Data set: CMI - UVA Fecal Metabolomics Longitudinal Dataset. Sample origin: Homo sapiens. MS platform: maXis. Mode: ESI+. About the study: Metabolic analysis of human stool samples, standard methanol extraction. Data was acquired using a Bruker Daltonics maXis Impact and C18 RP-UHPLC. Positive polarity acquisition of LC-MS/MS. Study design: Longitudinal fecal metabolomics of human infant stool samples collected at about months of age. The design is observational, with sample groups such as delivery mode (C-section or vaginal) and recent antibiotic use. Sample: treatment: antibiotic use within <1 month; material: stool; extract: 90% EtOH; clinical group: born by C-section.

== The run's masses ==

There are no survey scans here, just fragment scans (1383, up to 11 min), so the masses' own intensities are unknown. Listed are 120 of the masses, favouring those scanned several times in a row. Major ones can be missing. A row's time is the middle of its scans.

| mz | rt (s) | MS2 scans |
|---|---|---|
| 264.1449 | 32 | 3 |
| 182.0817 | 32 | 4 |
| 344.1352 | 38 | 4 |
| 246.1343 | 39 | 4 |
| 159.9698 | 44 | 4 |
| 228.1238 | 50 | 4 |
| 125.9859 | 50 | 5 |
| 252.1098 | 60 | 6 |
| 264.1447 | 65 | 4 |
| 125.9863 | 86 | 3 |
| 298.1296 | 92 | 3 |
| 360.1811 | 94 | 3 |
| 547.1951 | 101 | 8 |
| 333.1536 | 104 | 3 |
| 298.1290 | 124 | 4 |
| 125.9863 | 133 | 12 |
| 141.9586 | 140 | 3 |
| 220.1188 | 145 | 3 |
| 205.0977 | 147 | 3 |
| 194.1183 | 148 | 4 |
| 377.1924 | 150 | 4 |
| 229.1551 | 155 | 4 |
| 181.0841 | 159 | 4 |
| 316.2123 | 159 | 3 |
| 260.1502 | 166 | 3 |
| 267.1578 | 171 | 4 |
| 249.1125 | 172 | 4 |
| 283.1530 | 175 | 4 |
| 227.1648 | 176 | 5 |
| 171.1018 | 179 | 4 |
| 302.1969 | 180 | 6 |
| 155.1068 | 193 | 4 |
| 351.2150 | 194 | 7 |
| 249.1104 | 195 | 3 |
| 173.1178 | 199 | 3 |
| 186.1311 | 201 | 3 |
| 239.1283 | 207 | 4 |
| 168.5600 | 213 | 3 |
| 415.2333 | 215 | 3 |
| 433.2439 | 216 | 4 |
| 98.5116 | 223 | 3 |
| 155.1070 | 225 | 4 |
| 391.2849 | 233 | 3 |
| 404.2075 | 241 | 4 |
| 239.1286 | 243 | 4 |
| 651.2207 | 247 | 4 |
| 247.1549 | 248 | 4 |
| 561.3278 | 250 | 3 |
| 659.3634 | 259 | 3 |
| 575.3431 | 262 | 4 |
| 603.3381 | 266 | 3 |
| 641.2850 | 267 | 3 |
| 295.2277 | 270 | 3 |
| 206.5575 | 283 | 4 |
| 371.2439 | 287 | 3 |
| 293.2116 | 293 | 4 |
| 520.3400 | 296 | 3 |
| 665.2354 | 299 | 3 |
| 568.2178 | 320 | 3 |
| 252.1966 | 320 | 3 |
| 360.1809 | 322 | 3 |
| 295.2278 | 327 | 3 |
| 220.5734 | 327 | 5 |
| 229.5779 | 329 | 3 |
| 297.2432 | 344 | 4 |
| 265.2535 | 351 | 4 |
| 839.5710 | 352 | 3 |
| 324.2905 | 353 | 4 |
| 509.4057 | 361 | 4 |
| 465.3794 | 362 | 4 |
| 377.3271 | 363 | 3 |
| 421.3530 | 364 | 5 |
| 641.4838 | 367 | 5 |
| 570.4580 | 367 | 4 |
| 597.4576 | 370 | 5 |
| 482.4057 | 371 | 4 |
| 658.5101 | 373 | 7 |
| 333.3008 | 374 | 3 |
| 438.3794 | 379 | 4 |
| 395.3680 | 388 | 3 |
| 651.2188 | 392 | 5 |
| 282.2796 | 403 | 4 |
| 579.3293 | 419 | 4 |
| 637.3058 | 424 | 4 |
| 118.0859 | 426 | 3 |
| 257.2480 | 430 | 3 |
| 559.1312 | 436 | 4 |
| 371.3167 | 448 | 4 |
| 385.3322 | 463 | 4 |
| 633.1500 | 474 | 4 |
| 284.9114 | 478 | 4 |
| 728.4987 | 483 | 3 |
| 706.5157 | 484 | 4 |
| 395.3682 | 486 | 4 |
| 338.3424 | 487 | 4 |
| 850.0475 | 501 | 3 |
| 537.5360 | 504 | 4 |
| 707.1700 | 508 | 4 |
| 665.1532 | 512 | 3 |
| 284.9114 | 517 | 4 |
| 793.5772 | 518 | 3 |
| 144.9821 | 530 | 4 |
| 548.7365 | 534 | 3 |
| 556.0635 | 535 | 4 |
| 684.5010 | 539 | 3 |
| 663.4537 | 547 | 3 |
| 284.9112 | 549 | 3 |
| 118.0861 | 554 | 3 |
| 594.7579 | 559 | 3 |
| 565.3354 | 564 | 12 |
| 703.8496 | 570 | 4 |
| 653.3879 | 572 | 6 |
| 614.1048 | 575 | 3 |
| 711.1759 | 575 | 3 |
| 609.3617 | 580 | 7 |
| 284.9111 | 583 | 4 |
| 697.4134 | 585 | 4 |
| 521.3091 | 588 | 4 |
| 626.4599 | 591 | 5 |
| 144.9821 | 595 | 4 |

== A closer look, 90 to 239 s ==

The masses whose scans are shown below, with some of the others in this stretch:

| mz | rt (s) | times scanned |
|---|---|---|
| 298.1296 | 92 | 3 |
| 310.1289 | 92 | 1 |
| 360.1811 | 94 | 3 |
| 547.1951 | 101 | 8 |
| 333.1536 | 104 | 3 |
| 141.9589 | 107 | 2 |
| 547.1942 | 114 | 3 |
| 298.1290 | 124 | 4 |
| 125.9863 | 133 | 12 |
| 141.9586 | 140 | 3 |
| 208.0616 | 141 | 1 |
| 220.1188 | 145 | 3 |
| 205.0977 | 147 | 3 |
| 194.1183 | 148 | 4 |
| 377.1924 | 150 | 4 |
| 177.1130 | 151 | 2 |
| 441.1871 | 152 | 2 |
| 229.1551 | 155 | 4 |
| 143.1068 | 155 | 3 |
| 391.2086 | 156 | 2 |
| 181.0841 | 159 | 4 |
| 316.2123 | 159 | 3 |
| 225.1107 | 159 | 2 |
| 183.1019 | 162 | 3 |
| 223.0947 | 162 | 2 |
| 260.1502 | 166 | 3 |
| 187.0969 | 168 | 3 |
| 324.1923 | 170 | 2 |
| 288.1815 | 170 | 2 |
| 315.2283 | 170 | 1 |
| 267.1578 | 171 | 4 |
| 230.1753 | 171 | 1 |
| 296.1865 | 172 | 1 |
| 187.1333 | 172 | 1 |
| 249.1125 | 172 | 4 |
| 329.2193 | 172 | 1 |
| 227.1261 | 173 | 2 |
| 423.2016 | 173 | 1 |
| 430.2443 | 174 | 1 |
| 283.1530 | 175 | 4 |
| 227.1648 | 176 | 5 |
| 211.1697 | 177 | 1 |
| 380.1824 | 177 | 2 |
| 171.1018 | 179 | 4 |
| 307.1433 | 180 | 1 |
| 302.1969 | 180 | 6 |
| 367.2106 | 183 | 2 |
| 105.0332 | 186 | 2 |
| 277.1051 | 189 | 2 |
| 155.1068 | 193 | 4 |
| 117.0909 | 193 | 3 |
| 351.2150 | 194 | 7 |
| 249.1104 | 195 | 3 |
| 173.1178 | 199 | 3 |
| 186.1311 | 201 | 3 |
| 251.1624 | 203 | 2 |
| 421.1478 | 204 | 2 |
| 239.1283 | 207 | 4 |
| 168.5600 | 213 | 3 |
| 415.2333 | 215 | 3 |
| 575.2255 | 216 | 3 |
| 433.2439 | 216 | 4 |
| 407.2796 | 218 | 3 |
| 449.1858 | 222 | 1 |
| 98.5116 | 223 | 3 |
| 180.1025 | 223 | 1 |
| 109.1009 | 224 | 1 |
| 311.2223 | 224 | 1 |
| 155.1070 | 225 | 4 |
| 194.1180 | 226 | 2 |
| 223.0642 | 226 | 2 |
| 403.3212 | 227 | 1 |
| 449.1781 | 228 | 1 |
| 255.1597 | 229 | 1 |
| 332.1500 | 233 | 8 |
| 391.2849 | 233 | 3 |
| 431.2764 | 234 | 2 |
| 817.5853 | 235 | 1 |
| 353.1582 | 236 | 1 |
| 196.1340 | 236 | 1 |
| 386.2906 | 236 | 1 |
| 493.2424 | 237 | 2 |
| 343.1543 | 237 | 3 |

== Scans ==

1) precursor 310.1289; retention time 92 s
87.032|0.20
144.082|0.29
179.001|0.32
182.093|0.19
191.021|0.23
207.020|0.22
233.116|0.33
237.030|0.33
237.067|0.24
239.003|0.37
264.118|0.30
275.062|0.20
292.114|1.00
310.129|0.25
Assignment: Best ion formula, uncertain: C15H20NO6+. This scan alone may not settle the call. Some main peaks are unassigned, so the spectrum may be mixed.

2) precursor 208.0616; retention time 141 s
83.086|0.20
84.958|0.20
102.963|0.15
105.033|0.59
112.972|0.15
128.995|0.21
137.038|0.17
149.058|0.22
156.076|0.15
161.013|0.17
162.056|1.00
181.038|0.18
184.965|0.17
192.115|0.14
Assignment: Neutral losses: CH2O2 to 162.056. Best ion formula, uncertain: C10H10NO4+. This scan alone may not settle the call.

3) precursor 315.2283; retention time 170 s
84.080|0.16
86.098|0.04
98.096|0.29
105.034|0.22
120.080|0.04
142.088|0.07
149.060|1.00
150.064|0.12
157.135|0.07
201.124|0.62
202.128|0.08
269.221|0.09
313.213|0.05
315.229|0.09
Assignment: Fragment formulas: 269.221 C15H29N2O2+, 201.124 C9H17N2O3+, 149.060 C9H9O2+, 105.034 C7H5O+, 98.096 C6H12N+, 84.080 C5H10N+. Best ion formula, uncertain: C16H31N2O4+.

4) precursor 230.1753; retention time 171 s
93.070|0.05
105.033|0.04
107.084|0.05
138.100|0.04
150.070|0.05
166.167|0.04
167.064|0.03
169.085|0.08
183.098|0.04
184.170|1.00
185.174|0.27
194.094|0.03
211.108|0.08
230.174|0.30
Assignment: Neutral losses: CH2O2 to 184.170. C12H24NO3+; most likely C12H23NO3 as [M+H]+. No structure assigned. Class: Carboxylic acids and derivatives.

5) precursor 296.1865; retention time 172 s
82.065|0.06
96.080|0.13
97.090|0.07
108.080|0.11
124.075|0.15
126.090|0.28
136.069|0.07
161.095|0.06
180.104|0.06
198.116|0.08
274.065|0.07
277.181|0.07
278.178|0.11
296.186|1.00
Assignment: The ion is C16H26NO4+. This scan alone may not settle the call.

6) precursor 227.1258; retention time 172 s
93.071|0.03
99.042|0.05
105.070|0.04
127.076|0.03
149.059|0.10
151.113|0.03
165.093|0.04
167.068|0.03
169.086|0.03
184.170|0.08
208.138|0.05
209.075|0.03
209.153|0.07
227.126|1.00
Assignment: The ion is C10H20NaO4+. Another ion of the same compound would help confirm this.

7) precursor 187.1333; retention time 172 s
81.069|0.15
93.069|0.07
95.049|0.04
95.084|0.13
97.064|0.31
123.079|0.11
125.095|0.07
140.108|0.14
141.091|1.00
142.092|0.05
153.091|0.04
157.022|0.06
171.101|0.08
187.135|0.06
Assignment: Neutral losses: C2H6O to 141.091. C10H19O3+; most likely C10H18O3 as [M+H]+. No structure assigned.

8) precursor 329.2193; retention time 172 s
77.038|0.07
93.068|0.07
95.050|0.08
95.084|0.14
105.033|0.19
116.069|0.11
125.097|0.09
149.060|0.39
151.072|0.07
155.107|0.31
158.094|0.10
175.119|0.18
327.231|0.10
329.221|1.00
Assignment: Fragments with one fitting formula: 155.107 C9H15O2+, 95.050 C6H7O+. Candidate ion formulas, none certain: C15H29N4O4+ 0.62. The first would be C15H28N4O4 as [M+H]+.

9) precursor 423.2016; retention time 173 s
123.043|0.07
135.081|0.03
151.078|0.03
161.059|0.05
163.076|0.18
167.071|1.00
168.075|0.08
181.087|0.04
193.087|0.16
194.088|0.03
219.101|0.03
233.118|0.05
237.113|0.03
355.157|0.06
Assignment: [M+H]+ of C22H30O8; best candidate, uncertain: 5,5'-Dimethoxysecoisolariciresinol, COc1cc(CC(CO)C(CO)Cc2cc(OC)c(O)c(OC)c2)cc(OC)c1O. Class: Dibenzylbutane lignans.
Ranked candidates for C22H30O8 [M+H]+:
- 5,5'-Dimethoxysecoisolariciresinol, COc1cc(CC(CO)C(CO)Cc2cc(OC)c(O)c(OC)c2)cc(OC)c1O 54%
- COc1cc(CC(O)C(O)CC(O)CCc2cc(OC)c(O)c(OC)c2)ccc1O 4%
- other 42%

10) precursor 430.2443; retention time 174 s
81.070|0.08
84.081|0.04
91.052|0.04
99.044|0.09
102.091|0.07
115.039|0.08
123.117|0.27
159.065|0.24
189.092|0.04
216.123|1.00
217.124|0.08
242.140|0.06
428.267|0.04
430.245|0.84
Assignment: Likely COC(=O)CCC(=O)OCCN1C(C)(C)CC(OC(=O)CCC(=O)OC)CC1(C)C (C21H35NO8, [M+H]+).
Ranked candidates for C21H35NO8 [M+H]+:
- COC(=O)CCC(=O)OCCN1C(C)(C)CC(OC(=O)CCC(=O)OC)CC1(C)C 75%
- other 25%

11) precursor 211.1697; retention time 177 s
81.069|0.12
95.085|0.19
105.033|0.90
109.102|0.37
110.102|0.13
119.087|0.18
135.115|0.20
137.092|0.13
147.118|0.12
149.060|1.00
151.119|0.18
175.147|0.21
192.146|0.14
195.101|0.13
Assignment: Assigned ions: 175.147 C13H19+, 147.118 C11H15+, 109.102 C8H13+, 95.085 C7H11+, 81.069 C6H9+. Best ion formula, uncertain: C13H23O2+. May be an in-source fragment.

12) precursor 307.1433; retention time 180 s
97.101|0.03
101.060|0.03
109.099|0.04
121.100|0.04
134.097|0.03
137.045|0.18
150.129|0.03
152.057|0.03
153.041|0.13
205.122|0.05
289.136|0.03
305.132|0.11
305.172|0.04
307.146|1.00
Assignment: Fragments with one fitting formula: 134.097 C9H12N+, 97.101 C7H13+.

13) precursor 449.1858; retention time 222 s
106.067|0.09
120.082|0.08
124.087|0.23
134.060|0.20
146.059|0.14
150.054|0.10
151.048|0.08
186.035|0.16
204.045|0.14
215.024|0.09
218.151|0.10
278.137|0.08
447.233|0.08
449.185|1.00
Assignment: C21H29N4O5S+; most likely C21H28N4O5S as [M+H]+. No structure assigned. This scan alone may not settle the call.

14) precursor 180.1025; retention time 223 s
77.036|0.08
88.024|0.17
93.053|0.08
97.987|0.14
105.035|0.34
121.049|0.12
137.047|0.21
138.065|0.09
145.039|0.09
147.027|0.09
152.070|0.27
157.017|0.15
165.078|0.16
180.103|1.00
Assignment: C10H14NO2+; most likely C10H13NO2 as [M+H]+. No structure assigned.

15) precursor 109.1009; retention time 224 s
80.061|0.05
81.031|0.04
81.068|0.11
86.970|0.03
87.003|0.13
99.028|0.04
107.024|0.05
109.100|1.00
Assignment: Best ion formula, uncertain: C8H13+.

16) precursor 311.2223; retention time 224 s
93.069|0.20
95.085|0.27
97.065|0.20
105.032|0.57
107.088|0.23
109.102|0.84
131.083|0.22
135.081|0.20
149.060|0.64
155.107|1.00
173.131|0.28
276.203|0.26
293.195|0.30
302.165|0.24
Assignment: Peaks explained: 155.107 C9H15O2+, 149.060 C9H9O2+, 109.102 C8H13+, 97.065 C6H9O+, 95.085 C7H11+, 93.069 C7H9+. C18H31O4+; most likely C18H30O4 as [M+H]+. No structure assigned. Some main peaks are unassigned, so the spectrum may be mixed.

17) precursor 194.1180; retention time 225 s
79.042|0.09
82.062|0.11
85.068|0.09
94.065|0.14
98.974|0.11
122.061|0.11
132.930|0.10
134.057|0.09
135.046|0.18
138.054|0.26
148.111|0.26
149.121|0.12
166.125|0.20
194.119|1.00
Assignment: Neutral losses: CH2O2 to 148.111, C4H8 to 138.054. Fragments with one fitting formula: 148.111 C10H14N+, 122.061 C7H8NO+, 94.065 C6H8N+.

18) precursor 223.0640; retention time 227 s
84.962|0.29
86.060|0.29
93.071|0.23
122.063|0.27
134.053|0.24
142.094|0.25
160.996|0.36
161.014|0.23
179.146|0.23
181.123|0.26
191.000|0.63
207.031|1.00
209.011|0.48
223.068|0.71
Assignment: Fragments with one fitting formula: 93.071 C7H9+.

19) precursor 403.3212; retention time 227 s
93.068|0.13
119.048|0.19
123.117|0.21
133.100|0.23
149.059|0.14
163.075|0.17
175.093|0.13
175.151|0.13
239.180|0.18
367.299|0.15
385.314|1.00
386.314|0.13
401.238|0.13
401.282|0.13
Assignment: Neutral losses: 2 H2O to 367.299. Best ion formula, uncertain: C26H43O3+.

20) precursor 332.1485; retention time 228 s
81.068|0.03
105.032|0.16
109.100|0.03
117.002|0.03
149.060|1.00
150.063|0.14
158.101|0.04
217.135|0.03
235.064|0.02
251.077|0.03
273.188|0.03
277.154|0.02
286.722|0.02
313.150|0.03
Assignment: The ion is C18H22NO5+. This scan alone may not settle the call.

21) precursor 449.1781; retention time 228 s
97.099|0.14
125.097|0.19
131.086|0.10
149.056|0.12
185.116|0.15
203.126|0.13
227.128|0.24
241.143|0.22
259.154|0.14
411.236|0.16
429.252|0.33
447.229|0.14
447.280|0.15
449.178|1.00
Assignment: Fragments with one fitting formula: 131.086 C10H11+, 125.097 C8H13O+.

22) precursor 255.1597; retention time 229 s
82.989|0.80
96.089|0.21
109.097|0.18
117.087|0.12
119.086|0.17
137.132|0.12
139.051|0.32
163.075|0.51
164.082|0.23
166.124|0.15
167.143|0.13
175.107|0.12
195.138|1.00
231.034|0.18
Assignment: Neutral losses: C2H4O2 to 195.138. Best ion formula, uncertain: C14H23O4+. Some main peaks are unassigned, so the spectrum may be mixed.

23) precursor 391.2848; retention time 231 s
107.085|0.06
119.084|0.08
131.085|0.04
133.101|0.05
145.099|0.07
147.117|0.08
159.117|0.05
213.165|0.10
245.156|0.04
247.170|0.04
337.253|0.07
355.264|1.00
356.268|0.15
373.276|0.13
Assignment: Neutral losses: 2 H2O to 355.264. [M+H-H2O]+ of C24H40O5; probably cholic acid, CC(CCC(=O)O)C1CCC2C3C(O)CC4CC(O)CCC4(C)C3CC(O)C12C or a near isomer. Class: Steroids and steroid derivatives.
Ranked candidates:
- cholic acid, CC(CCC(=O)O)C1CCC2C3C(O)CC4CC(O)CCC4(C)C3CC(O)C12C as [M+H-H2O]+ 36%
- CC(CCC(=O)O)C1CCC2C3CCC4CC(O)CCC4(C)C34OC4CC12C as [M+H]+ 4%
- 3beta-Hydroxy-11-oxo-5beta-cholan-24-oic Acid, CC(CCC(=O)O)C1CCC2C3CCC4CC(O)CCC4(C)C3C(=O)CC12C as [M+H]+ 4%
- CC(CCC(=O)O)C1CCC2C3C(O)CC4CC(O)CCC4(C)C3C(O)CC12C as [M+H-H2O]+ 4%
- 3alpha,12alpha,15alpha-Trihydroxy-5beta-cholan-24-oic Acid, CC(CCC(=O)O)C1CC(O)C2C3CCC4CC(O)CCC4(C)C3CC(O)C12C as [M+H-H2O]+ 4%
- other 48%

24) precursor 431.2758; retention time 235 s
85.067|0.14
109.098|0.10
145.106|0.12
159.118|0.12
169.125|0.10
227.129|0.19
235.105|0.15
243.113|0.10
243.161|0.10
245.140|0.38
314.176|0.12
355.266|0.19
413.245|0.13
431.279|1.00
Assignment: Best ion formula, uncertain: C24H40NaO5+. This scan alone may not settle the call.

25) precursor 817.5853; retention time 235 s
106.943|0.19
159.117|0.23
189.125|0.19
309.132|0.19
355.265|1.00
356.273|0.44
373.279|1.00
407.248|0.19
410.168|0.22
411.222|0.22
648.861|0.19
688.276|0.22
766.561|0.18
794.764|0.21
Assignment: Appears at about the same time as scan 23, and together they fit one molecule, C24H40O5, as [M+H-H2O]+ there and [2M+H]+ here. So this ion is probably C48H81O10+.

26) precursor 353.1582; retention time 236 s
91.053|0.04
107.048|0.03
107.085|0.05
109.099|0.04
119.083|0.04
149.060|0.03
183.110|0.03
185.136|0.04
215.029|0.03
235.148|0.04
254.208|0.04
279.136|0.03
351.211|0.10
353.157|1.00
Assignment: Fragments with one fitting formula: 107.085 C8H11+.

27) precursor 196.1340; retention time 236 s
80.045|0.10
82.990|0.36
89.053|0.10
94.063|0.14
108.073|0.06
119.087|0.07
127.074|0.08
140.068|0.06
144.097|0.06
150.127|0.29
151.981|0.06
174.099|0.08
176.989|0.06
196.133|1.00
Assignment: Neutral losses: CH2O2 to 150.127. Best ion formula, uncertain: C11H18NO2+.

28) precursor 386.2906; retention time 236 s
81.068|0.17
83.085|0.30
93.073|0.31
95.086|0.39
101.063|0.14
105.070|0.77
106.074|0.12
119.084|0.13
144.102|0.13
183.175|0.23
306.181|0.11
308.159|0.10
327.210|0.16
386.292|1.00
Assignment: Fragment formulas: 105.070 C8H9+, 95.086 C7H11+, 83.085 C6H11+. Best ion formula, uncertain: C21H40NO5+.

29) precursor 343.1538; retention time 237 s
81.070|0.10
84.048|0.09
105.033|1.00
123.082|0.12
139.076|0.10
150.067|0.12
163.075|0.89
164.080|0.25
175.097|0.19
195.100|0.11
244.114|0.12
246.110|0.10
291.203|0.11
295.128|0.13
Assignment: Assigned ions: 163.075 C10H11O2+, 105.033 C7H5O+. [M+H]+ of C20H22O5; probably Di(propylene glycol) dibenzoate, CC(COCC(C)OC(=O)c1ccccc1)OC(=O)c1ccccc1 or a near isomer. Class: Benzene and substituted derivatives.
Ranked candidates for C20H22O5 [M+H]+:
- Di(propylene glycol) dibenzoate, CC(COCC(C)OC(=O)c1ccccc1)OC(=O)c1ccccc1 43%
- 3-(3-benzoyloxypropoxy)propyl benzoate, O=C(OCCCOCCCOC(=O)c1ccccc1)c1ccccc1 13%
- 2-(2-benzoyloxypropoxy)propyl benzoate, CC(COC(=O)c1ccccc1)OCC(C)OC(=O)c1ccccc1 9%
- 3-(2-benzoyloxypropoxy)propyl benzoate, CC(COCCCOC(=O)c1ccccc1)OC(=O)c1ccccc1 4%
- other 31%

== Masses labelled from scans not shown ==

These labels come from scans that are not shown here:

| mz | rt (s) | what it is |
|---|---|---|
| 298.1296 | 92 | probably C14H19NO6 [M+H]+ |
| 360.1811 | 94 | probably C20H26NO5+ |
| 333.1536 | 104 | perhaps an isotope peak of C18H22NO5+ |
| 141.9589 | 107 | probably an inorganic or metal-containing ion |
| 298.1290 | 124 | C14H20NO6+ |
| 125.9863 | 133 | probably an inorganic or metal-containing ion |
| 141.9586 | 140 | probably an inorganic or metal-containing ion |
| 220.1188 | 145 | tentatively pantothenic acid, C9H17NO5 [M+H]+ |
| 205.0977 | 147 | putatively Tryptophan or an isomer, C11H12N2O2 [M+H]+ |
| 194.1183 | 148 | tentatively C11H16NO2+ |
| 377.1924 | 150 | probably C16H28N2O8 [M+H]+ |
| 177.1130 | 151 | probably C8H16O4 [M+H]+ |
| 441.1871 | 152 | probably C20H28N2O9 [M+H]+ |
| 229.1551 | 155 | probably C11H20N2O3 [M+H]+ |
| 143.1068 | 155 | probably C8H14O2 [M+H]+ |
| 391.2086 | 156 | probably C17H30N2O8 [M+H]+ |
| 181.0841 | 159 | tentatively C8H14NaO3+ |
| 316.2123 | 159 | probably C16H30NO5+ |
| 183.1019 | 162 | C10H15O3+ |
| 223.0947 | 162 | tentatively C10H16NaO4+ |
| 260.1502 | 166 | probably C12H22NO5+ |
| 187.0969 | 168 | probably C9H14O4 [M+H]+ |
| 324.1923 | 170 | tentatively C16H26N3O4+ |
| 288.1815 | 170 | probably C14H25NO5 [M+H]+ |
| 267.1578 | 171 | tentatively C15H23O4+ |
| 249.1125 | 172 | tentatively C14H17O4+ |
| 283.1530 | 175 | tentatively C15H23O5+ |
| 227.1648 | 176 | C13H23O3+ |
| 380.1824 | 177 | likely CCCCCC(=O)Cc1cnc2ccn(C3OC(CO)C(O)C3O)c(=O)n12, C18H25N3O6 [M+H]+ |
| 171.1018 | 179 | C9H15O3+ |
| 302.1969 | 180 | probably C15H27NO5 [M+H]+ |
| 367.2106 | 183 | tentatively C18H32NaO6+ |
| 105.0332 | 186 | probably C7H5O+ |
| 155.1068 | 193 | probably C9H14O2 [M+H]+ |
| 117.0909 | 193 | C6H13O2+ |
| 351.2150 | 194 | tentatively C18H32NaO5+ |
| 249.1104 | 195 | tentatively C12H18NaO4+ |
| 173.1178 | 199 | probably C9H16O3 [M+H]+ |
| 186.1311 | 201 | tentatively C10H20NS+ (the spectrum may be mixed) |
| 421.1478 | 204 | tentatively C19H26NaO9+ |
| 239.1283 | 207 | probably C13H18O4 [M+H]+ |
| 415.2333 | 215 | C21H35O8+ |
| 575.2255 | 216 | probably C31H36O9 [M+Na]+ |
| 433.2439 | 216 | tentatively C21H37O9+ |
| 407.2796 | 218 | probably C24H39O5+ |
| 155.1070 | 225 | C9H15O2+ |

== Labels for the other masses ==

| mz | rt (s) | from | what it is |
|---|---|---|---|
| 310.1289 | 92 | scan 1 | tentatively C15H20NO6+ (the spectrum may be mixed) |
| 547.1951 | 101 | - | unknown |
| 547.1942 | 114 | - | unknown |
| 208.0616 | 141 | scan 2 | tentatively C10H10NO4+ |
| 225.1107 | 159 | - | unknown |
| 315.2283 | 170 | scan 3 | tentatively C16H31N2O4+ |
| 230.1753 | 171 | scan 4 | probably C12H23NO3 [M+H]+ |
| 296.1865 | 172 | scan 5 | probably C16H26NO4+ |
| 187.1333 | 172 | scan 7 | probably C10H18O3 [M+H]+ |
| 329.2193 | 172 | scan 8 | unknown |
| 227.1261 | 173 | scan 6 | probably C10H20NaO4+ |
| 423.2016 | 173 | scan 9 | tentatively 5,5'-Dimethoxysecoisolariciresinol, C22H30O8 [M+H]+ |
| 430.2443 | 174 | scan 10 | likely COC(=O)CCC(=O)OCCN1C(C)(C)CC(OC(=O)CCC(=O)OC)CC1(C)C, C21H35NO8 [M+H]+, usually a lab contaminant |
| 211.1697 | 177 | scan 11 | tentatively C13H23O2+ |
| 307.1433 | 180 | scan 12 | unknown |
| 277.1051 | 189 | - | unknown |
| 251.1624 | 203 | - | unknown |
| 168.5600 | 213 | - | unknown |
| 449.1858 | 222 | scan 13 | probably C21H28N4O5S [M+H]+ |
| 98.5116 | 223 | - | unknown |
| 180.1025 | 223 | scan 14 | probably C10H13NO2 [M+H]+ |
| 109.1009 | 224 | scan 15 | tentatively C8H13+ |
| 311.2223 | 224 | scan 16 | probably C18H30O4 [M+H]+ (the spectrum may be mixed) |
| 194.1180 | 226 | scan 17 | unknown |
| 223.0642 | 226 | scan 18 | unknown |
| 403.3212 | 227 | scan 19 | tentatively C26H43O3+ |
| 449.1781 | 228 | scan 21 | unknown |
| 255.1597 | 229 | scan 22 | tentatively C14H23O4+ (the spectrum may be mixed) |
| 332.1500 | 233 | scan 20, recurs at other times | probably C18H22NO5+ (perhaps background, or a peak's tail) |
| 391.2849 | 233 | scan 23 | likely cholic acid or an isomer, C24H40O5 [M+H-H2O]+ |
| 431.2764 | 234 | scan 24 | tentatively C24H40NaO5+ |
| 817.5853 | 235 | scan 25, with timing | probably [2M+H]+ of the molecule that gives 391.2849 (likely cholic acid or an isomer) |
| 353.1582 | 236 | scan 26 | unknown |
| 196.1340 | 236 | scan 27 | tentatively C11H18NO2+ |
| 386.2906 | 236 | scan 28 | tentatively C21H40NO5+ |
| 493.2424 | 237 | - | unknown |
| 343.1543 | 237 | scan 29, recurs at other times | likely Di(propylene glycol) dibenzoate or an isomer, C20H22O5 [M+H]+, usually a lab contaminant (perhaps background, or a peak's tail) |

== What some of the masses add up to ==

- At 233 s, 2 masses probably come from one molecule, likely cholic acid or an isomer (C24H40O5): 391.2849 [M+H-H2O]+ and 817.5853 [2M+H]+.